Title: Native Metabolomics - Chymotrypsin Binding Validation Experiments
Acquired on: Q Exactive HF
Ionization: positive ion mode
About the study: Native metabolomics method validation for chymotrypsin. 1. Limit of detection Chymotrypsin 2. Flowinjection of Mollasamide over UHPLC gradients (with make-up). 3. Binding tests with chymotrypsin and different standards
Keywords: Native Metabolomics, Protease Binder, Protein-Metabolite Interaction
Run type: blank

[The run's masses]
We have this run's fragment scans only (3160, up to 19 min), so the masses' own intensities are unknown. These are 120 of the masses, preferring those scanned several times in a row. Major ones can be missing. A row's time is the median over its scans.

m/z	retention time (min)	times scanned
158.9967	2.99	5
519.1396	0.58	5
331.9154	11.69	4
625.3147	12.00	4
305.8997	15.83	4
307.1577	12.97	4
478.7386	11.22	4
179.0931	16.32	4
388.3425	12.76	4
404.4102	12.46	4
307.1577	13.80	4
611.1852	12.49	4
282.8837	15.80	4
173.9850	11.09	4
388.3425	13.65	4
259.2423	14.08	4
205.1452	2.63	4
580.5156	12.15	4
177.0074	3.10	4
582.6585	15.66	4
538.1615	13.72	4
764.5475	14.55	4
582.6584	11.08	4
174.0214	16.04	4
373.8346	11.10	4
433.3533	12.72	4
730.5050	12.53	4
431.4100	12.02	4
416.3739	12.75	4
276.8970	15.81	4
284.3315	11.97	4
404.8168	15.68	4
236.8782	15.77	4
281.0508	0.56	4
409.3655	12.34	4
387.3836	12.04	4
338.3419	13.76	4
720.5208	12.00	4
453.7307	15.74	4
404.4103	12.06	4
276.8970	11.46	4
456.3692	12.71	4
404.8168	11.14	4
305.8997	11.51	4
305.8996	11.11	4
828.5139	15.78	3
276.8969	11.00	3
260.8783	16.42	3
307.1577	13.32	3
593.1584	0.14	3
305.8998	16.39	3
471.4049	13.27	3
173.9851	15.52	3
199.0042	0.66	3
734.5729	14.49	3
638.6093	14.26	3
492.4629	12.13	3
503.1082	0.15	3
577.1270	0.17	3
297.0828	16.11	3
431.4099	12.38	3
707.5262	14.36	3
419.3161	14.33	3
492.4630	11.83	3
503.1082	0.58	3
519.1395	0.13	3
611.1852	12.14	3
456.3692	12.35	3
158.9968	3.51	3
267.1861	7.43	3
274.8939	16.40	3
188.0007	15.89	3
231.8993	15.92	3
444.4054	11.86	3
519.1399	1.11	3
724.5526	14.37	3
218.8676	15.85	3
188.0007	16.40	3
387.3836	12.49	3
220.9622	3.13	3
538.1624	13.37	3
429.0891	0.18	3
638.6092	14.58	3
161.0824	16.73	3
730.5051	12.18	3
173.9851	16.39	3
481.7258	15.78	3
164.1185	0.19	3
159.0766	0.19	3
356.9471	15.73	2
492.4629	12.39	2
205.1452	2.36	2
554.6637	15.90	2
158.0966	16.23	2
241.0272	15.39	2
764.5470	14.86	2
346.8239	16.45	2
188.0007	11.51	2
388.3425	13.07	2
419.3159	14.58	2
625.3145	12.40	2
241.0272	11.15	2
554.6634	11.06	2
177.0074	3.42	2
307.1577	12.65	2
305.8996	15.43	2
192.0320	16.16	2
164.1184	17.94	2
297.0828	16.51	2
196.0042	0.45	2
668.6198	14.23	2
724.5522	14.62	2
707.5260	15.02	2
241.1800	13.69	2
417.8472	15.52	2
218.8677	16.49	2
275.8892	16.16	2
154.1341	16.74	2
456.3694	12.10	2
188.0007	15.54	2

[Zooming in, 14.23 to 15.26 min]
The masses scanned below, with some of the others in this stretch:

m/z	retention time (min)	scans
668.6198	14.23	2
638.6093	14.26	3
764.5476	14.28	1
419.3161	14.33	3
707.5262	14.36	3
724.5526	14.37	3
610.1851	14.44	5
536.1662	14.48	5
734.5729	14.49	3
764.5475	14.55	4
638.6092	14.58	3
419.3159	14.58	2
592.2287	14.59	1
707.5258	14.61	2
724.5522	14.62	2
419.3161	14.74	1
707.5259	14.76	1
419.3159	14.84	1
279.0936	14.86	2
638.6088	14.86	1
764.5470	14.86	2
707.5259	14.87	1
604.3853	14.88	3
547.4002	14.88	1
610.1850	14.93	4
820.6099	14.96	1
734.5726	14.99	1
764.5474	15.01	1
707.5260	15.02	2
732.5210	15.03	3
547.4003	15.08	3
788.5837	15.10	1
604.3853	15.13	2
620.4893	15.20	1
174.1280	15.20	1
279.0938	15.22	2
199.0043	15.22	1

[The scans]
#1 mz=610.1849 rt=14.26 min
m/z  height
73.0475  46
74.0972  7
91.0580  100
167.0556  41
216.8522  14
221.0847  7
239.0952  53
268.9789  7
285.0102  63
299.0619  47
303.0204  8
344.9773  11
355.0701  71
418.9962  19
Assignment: Reads as siloxane background ion.

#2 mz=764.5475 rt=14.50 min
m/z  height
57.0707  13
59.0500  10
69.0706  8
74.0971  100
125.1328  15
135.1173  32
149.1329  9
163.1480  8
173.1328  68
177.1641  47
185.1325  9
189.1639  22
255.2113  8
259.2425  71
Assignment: Tentative composition C47H74NO7+.
Assigned peaks: 57.0707 C4H9+; 59.0500 C3H7O+; 69.0706 C5H9+; 125.1328 C9H17+; 135.1173 C10H15+; 149.1329 C11H17+; 163.1480 C12H19+; 173.1328 C13H17+; 177.1641 C13H21+; 185.1325 C14H17+; 189.1639 C14H21+; 255.2113 C19H27+; 259.2425 C19H31+

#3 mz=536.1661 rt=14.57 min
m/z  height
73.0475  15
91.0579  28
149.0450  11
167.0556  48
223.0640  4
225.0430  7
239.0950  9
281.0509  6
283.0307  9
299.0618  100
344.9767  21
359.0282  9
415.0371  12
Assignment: Reads as siloxane background ion.

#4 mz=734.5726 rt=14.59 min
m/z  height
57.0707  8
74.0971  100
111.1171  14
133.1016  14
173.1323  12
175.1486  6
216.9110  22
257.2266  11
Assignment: Tentative formulas, best first: C47H76NO5+ 0.49.

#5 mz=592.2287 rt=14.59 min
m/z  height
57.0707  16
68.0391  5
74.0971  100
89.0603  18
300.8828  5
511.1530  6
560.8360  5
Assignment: No confident match or formula.

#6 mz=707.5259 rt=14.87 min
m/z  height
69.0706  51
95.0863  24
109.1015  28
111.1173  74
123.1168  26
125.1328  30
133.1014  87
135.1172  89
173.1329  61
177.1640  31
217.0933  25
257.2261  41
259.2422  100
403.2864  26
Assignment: Unassigned.

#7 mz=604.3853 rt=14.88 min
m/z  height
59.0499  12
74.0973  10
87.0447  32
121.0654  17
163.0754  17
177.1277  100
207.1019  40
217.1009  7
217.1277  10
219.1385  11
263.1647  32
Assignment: Tentatively Cc1cc(CCC(=O)OCCOCCOCCOC(=O)CCc2cc(C)c(O)c(C(C)(C)C)c2)cc(C(C)(C)C)c1O (C34H50O8, [M+NH4]+). Likely class: Benzene and substituted derivatives.
Structure candidates for C34H50O8 [M+NH4]+, most likely first: Cc1cc(CCC(=O)OCCOCCOCCOC(=O)CCc2cc(C)c(O)c(C(C)(C)C)c2)cc(C(C)(C)C)c1O, p=70%; something else, p=30%
Assigned peaks: 59.0499 C3H7O+; 87.0447 C4H7O2+; 121.0654 C8H9O+; 163.0754 C10H11O2+; 177.1277 C12H17O+; 207.1019 C12H15O3+; 217.1009 C17H13+; 219.1385 C14H19O2+; 263.1647 C16H23O3+

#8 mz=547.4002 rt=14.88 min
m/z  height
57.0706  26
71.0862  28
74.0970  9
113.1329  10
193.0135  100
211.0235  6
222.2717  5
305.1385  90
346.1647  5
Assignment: Likely formula C33H54O6 ([M+H]+, ion C33H55O6+).
Assigned peaks: 57.0706 C4H9+; 71.0862 C5H11+; 113.1329 C8H17+; 193.0135 C9H5O5+; 211.0235 C9H7O6+; 305.1385 C17H21O5+

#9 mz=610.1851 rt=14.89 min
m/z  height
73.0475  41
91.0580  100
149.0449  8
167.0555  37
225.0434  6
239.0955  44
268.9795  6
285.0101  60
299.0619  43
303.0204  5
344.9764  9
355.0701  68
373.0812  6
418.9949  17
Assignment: Reads as siloxane background ion.

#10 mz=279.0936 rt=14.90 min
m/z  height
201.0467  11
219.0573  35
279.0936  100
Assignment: Tentative composition C18H16OP+.

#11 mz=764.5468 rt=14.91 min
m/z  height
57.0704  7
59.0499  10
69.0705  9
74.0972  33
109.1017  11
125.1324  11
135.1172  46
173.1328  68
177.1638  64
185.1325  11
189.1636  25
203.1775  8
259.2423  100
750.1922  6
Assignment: Tentative composition C47H74NO7+.
Assigned peaks: 57.0704 C4H9+; 59.0499 C3H7O+; 69.0705 C5H9+; 109.1017 C8H13+; 125.1324 C9H17+; 135.1172 C10H15+; 173.1328 C13H17+; 177.1638 C13H21+; 185.1325 C14H17+; 189.1636 C14H21+; 259.2423 C19H31+

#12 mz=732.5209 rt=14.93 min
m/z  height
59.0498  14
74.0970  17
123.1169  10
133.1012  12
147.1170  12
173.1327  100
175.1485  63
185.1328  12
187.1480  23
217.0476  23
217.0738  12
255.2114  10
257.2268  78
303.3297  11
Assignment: Tentatively CC(C)c1ccc2c(c1)CCC1C(C)(C(=O)OCCOCCOCCOC(=O)C3(C)CCCC4(C)c5ccc(C(C)C)cc5CCC34)CCCC21C or a related isomer (C46H66O6, [M+NH4]+).
Structure candidates for C46H66O6 [M+NH4]+, most likely first: CC(C)c1ccc2c(c1)CCC1C(C)(C(=O)OCCOCCOCCOC(=O)C3(C)CCCC4(C)c5ccc(C(C)C)cc5CCC34)CCCC21C, p=34%; CC(C)c1ccc2c(c1)CCC1C(C)(C(=O)OCC(O)CCC(O)COC(=O)C3(C)CCCC4(C)c5ccc(C(C)C)cc5CCC34)CCCC21C, p=4%; something else, p=62%
Assigned peaks: 59.0498 C3H7O+; 123.1169 C9H15+; 133.1012 C10H13+; 147.1170 C11H15+; 173.1327 C13H17+; 175.1485 C13H19+; 185.1328 C14H17+; 187.1480 C14H19+; 217.0738 C12H11NO3+•; 255.2114 C19H27+; 257.2268 C19H29+

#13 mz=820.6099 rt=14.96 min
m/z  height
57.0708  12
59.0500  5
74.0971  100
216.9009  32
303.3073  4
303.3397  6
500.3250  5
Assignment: Not annotated.

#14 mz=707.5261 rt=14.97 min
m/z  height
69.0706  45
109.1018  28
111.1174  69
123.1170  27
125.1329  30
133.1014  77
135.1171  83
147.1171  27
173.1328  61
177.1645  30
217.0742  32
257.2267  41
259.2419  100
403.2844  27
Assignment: Unknown.

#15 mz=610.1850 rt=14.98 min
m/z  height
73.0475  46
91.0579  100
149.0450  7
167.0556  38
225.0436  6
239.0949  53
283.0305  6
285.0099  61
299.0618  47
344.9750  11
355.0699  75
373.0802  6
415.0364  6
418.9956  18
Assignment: Reads as siloxane background ion.

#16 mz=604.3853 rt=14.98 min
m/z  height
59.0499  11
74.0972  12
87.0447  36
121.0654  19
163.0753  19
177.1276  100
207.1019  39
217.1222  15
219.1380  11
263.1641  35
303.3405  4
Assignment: Tentatively Cc1cc(CCC(=O)OCCOCCOCCOC(=O)CCc2cc(C)c(O)c(C(C)(C)C)c2)cc(C(C)(C)C)c1O (C34H50O8, [M+NH4]+). Likely class: Benzene and substituted derivatives.
Structure candidates for C34H50O8 [M+NH4]+, most likely first: Cc1cc(CCC(=O)OCCOCCOCCOC(=O)CCc2cc(C)c(O)c(C(C)(C)C)c2)cc(C(C)(C)C)c1O, p=70%; something else, p=30%
Assigned peaks: 59.0499 C3H7O+; 87.0447 C4H7O2+; 121.0654 C8H9O+; 163.0753 C10H11O2+; 177.1276 C12H17O+; 207.1019 C12H15O3+; 217.1222 C14H17O2+; 219.1380 C14H19O2+; 263.1641 C16H23O3+

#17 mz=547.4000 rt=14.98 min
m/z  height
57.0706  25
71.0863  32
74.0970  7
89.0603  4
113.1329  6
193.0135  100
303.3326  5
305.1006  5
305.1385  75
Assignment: Likely formula C33H54O6 ([M+H]+, ion C33H55O6+). Likely class: Benzene and substituted derivatives.
Assigned peaks: 57.0706 C4H9+; 71.0863 C5H11+; 113.1329 C8H17+; 193.0135 C9H5O5+; 305.1385 C17H21O5+

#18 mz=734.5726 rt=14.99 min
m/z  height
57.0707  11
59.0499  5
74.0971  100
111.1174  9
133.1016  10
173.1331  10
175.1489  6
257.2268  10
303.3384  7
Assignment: Tentative formulas, best first: C47H76NO5+ 0.46.

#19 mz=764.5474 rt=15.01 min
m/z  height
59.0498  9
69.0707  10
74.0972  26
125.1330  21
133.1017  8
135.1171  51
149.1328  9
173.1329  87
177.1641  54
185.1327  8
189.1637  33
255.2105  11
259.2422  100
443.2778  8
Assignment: Tentative composition C47H74NO7+.
Assigned peaks: 59.0498 C3H7O+; 69.0707 C5H9+; 125.1330 C9H17+; 133.1017 C10H13+; 135.1171 C10H15+; 149.1328 C11H17+; 173.1329 C13H17+; 177.1641 C13H21+; 185.1327 C14H17+; 189.1637 C14H21+; 255.2105 C19H27+; 259.2422 C19H31+

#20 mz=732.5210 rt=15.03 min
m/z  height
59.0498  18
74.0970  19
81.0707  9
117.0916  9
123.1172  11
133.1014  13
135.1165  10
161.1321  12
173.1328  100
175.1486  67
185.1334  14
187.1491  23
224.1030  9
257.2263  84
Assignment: Tentatively CC(C)c1ccc2c(c1)CCC1C(C)(C(=O)OCCOCCOCCOC(=O)C3(C)CCCC4(C)c5ccc(C(C)C)cc5CCC34)CCCC21C or a related isomer (C46H66O6, [M+NH4]+).
Structure candidates for C46H66O6 [M+NH4]+, most likely first: CC(C)c1ccc2c(c1)CCC1C(C)(C(=O)OCCOCCOCCOC(=O)C3(C)CCCC4(C)c5ccc(C(C)C)cc5CCC34)CCCC21C, p=34%; CC(C)c1ccc2c(c1)CCC1C(C)(C(=O)OCC(O)CCC(O)COC(=O)C3(C)CCCC4(C)c5ccc(C(C)C)cc5CCC34)CCCC21C, p=4%; something else, p=62%
Assigned peaks: 59.0498 C3H7O+; 81.0707 C6H9+; 117.0916 C6H13O2+; 123.1172 C9H15+; 133.1014 C10H13+; 135.1165 C10H15+; 161.1321 C12H17+; 173.1328 C13H17+; 175.1486 C13H19+; 185.1334 C14H17+; 187.1491 C14H19+; 257.2263 C19H29+

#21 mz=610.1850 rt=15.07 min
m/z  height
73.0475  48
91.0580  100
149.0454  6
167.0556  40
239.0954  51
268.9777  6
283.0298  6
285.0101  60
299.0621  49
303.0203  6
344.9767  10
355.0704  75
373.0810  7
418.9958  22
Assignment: Reads as siloxane background ion.

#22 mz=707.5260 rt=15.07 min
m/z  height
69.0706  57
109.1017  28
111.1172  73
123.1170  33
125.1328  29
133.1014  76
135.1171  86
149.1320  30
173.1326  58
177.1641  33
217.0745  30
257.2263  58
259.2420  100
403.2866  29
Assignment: Unknown.

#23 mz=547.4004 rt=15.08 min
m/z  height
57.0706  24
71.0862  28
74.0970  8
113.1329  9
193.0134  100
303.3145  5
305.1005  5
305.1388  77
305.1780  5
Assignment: Likely formula C33H54O6 ([M+H]+, ion C33H55O6+). Likely class: Benzene and substituted derivatives.
Assigned peaks: 57.0706 C4H9+; 71.0862 C5H11+; 113.1329 C8H17+; 193.0134 C9H5O5+; 305.1388 C17H21O5+

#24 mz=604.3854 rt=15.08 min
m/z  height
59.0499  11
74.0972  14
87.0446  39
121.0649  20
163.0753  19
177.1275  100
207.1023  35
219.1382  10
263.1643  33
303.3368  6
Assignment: Likely Cc1cc(CCC(=O)OCCOCCOCCOC(=O)CCc2cc(C)c(O)c(C(C)(C)C)c2)cc(C(C)(C)C)c1O (C34H50O8, [M+NH4]+). Likely class: Benzene and substituted derivatives.
Structure candidates for C34H50O8 [M+NH4]+, most likely first: Cc1cc(CCC(=O)OCCOCCOCCOC(=O)CCc2cc(C)c(O)c(C(C)(C)C)c2)cc(C(C)(C)C)c1O, p=70%; something else, p=30%
Assigned peaks: 59.0499 C3H7O+; 87.0446 C4H7O2+; 121.0649 C8H9O+; 163.0753 C10H11O2+; 177.1275 C12H17O+ (*Cc1cc(C)c(O)c(C(C)(C)C)c1); 207.1023 C12H15O3+; 219.1382 C14H19O2+ (*C(=O)CCc1cc(C)c(O)c(C(C)(C)C)c1); 263.1643 C16H23O3+ (*CCOC(=O)CCc1cc(C)c(O)c(C(C)(C)C)c1)

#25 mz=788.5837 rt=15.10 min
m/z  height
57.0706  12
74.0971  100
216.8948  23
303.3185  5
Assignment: Unknown.

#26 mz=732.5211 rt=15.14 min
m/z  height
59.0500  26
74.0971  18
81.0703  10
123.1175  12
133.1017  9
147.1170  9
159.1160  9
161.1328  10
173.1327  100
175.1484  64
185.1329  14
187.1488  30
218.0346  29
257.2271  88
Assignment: Likely formula C46H66O6 ([M+NH4]+, ion C46H70NO6+).
Structure candidates for C46H66O6 [M+NH4]+, most likely first: CC(C)c1ccc2c(c1)CCC1C(C)(C(=O)OCCOCCOCCOC(=O)C3(C)CCCC4(C)c5ccc(C(C)C)cc5CCC34)CCCC21C, p=34%; CC(C)c1ccc2c(c1)CCC1C(C)(C(=O)OCC(O)CCC(O)COC(=O)C3(C)CCCC4(C)c5ccc(C(C)C)cc5CCC34)CCCC21C, p=4%; something else, p=62%
Assigned peaks: 59.0500 C3H7O+; 81.0703 C6H9+; 123.1175 C9H15+; 133.1017 C10H13+; 147.1170 C11H15+; 161.1328 C12H17+; 173.1327 C13H17+; 175.1484 C13H19+; 185.1329 C14H17+; 187.1488 C14H19+; 257.2271 C19H29+

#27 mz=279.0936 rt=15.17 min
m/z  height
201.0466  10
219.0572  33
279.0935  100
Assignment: [M+H]+ of C18H15OP: Triphenylphosphine oxide, O=P(c1ccccc1)(c1ccccc1)c1ccccc1.

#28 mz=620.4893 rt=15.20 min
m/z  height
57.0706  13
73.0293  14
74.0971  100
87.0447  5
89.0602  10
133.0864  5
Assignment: Tentative formulas, best first: C37H66NO6+ 0.85. Assuming C37H66NO6+: fragment formulas: 87.0447 C4H7O2+, 73.0293 C3H5O2+, 57.0706 C4H9+.

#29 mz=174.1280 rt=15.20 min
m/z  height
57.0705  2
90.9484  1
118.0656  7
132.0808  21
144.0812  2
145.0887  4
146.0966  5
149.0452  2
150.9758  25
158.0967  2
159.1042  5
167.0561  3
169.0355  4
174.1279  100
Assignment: Composition C12H16N+; not identified further.
Assigned peaks: 57.0705 C4H9+; 118.0656 C8H8N+ (loss of C4H8); 132.0808 C9H10N+ (loss of C3H6); 144.0812 C10H10N+ (loss of C2H6); 145.0887 C10H11N+•; 146.0966 C10H12N+ (loss of C2H4); 158.0967 C11H12N+ (loss of CH4); 159.1042 C11H13N+•; 174.1279 precursor

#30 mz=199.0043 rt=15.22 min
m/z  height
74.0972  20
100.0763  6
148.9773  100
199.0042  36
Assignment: Reads as inorganic or metal-containing ion.

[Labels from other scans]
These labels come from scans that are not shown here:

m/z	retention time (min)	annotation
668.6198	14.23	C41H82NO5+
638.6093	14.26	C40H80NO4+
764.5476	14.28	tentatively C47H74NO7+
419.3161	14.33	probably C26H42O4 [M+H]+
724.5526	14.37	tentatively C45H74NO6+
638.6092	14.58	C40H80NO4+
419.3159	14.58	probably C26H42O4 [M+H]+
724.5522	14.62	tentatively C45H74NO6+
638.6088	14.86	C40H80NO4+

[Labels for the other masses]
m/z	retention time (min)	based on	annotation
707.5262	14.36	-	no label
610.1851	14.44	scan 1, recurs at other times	probably a siloxane background ion (perhaps background, or a peak's tail)
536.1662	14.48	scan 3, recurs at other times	probably a siloxane background ion (perhaps background, or a peak's tail)
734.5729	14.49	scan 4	no label
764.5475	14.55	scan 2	tentatively C47H74NO7+
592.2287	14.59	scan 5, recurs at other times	no label (perhaps background, or a peak's tail)
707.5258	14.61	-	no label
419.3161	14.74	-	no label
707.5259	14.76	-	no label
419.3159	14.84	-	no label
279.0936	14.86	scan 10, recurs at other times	tentatively C18H16OP+ (perhaps background, or a peak's tail)
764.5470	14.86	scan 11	tentatively C47H74NO7+
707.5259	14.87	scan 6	no label
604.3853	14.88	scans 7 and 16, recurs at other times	tentatively Cc1cc(CCC(=O)OCCOCCOCCOC(=O)CCc2cc(C)c(O)c(C(C)(C)C)c2)cc(C(C)(C)C)c1O, C34H50O8 [M+NH4]+, usually a lab contaminant (perhaps background, or a peak's tail)
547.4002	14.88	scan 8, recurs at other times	probably C33H54O6 [M+H]+ (perhaps background, or a peak's tail)
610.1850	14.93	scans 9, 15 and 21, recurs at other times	probably a siloxane background ion (perhaps background, or a peak's tail)
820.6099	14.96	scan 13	no label
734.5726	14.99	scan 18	no label
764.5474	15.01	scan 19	tentatively C47H74NO7+
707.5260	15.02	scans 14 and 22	no label
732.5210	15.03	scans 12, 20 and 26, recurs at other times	tentatively CC(C)c1ccc2c(c1)CCC1C(C)(C(=O)OCCOCCOCCOC(=O)C3(C)CCCC4(C)c5ccc(C(C)C)cc5CCC34)CCCC21C or an isomer, C46H66O6 [M+NH4]+, usually a lab contaminant (perhaps background, or a peak's tail)
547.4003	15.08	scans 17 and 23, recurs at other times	probably C33H54O6 [M+H]+ (perhaps background, or a peak's tail)
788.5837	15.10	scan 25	no label
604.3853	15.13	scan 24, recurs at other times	likely Cc1cc(CCC(=O)OCCOCCOCCOC(=O)CCc2cc(C)c(O)c(C(C)(C)C)c2)cc(C(C)(C)C)c1O, C34H50O8 [M+NH4]+, usually a lab contaminant (perhaps background, or a peak's tail)
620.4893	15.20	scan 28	no label
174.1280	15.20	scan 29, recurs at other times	C12H16N+ (perhaps background, or a peak's tail)
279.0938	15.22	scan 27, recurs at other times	likely Triphenylphosphine oxide, C18H15OP [M+H]+, usually a lab contaminant (perhaps background, or a peak's tail)
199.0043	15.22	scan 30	probably an inorganic or metal-containing ion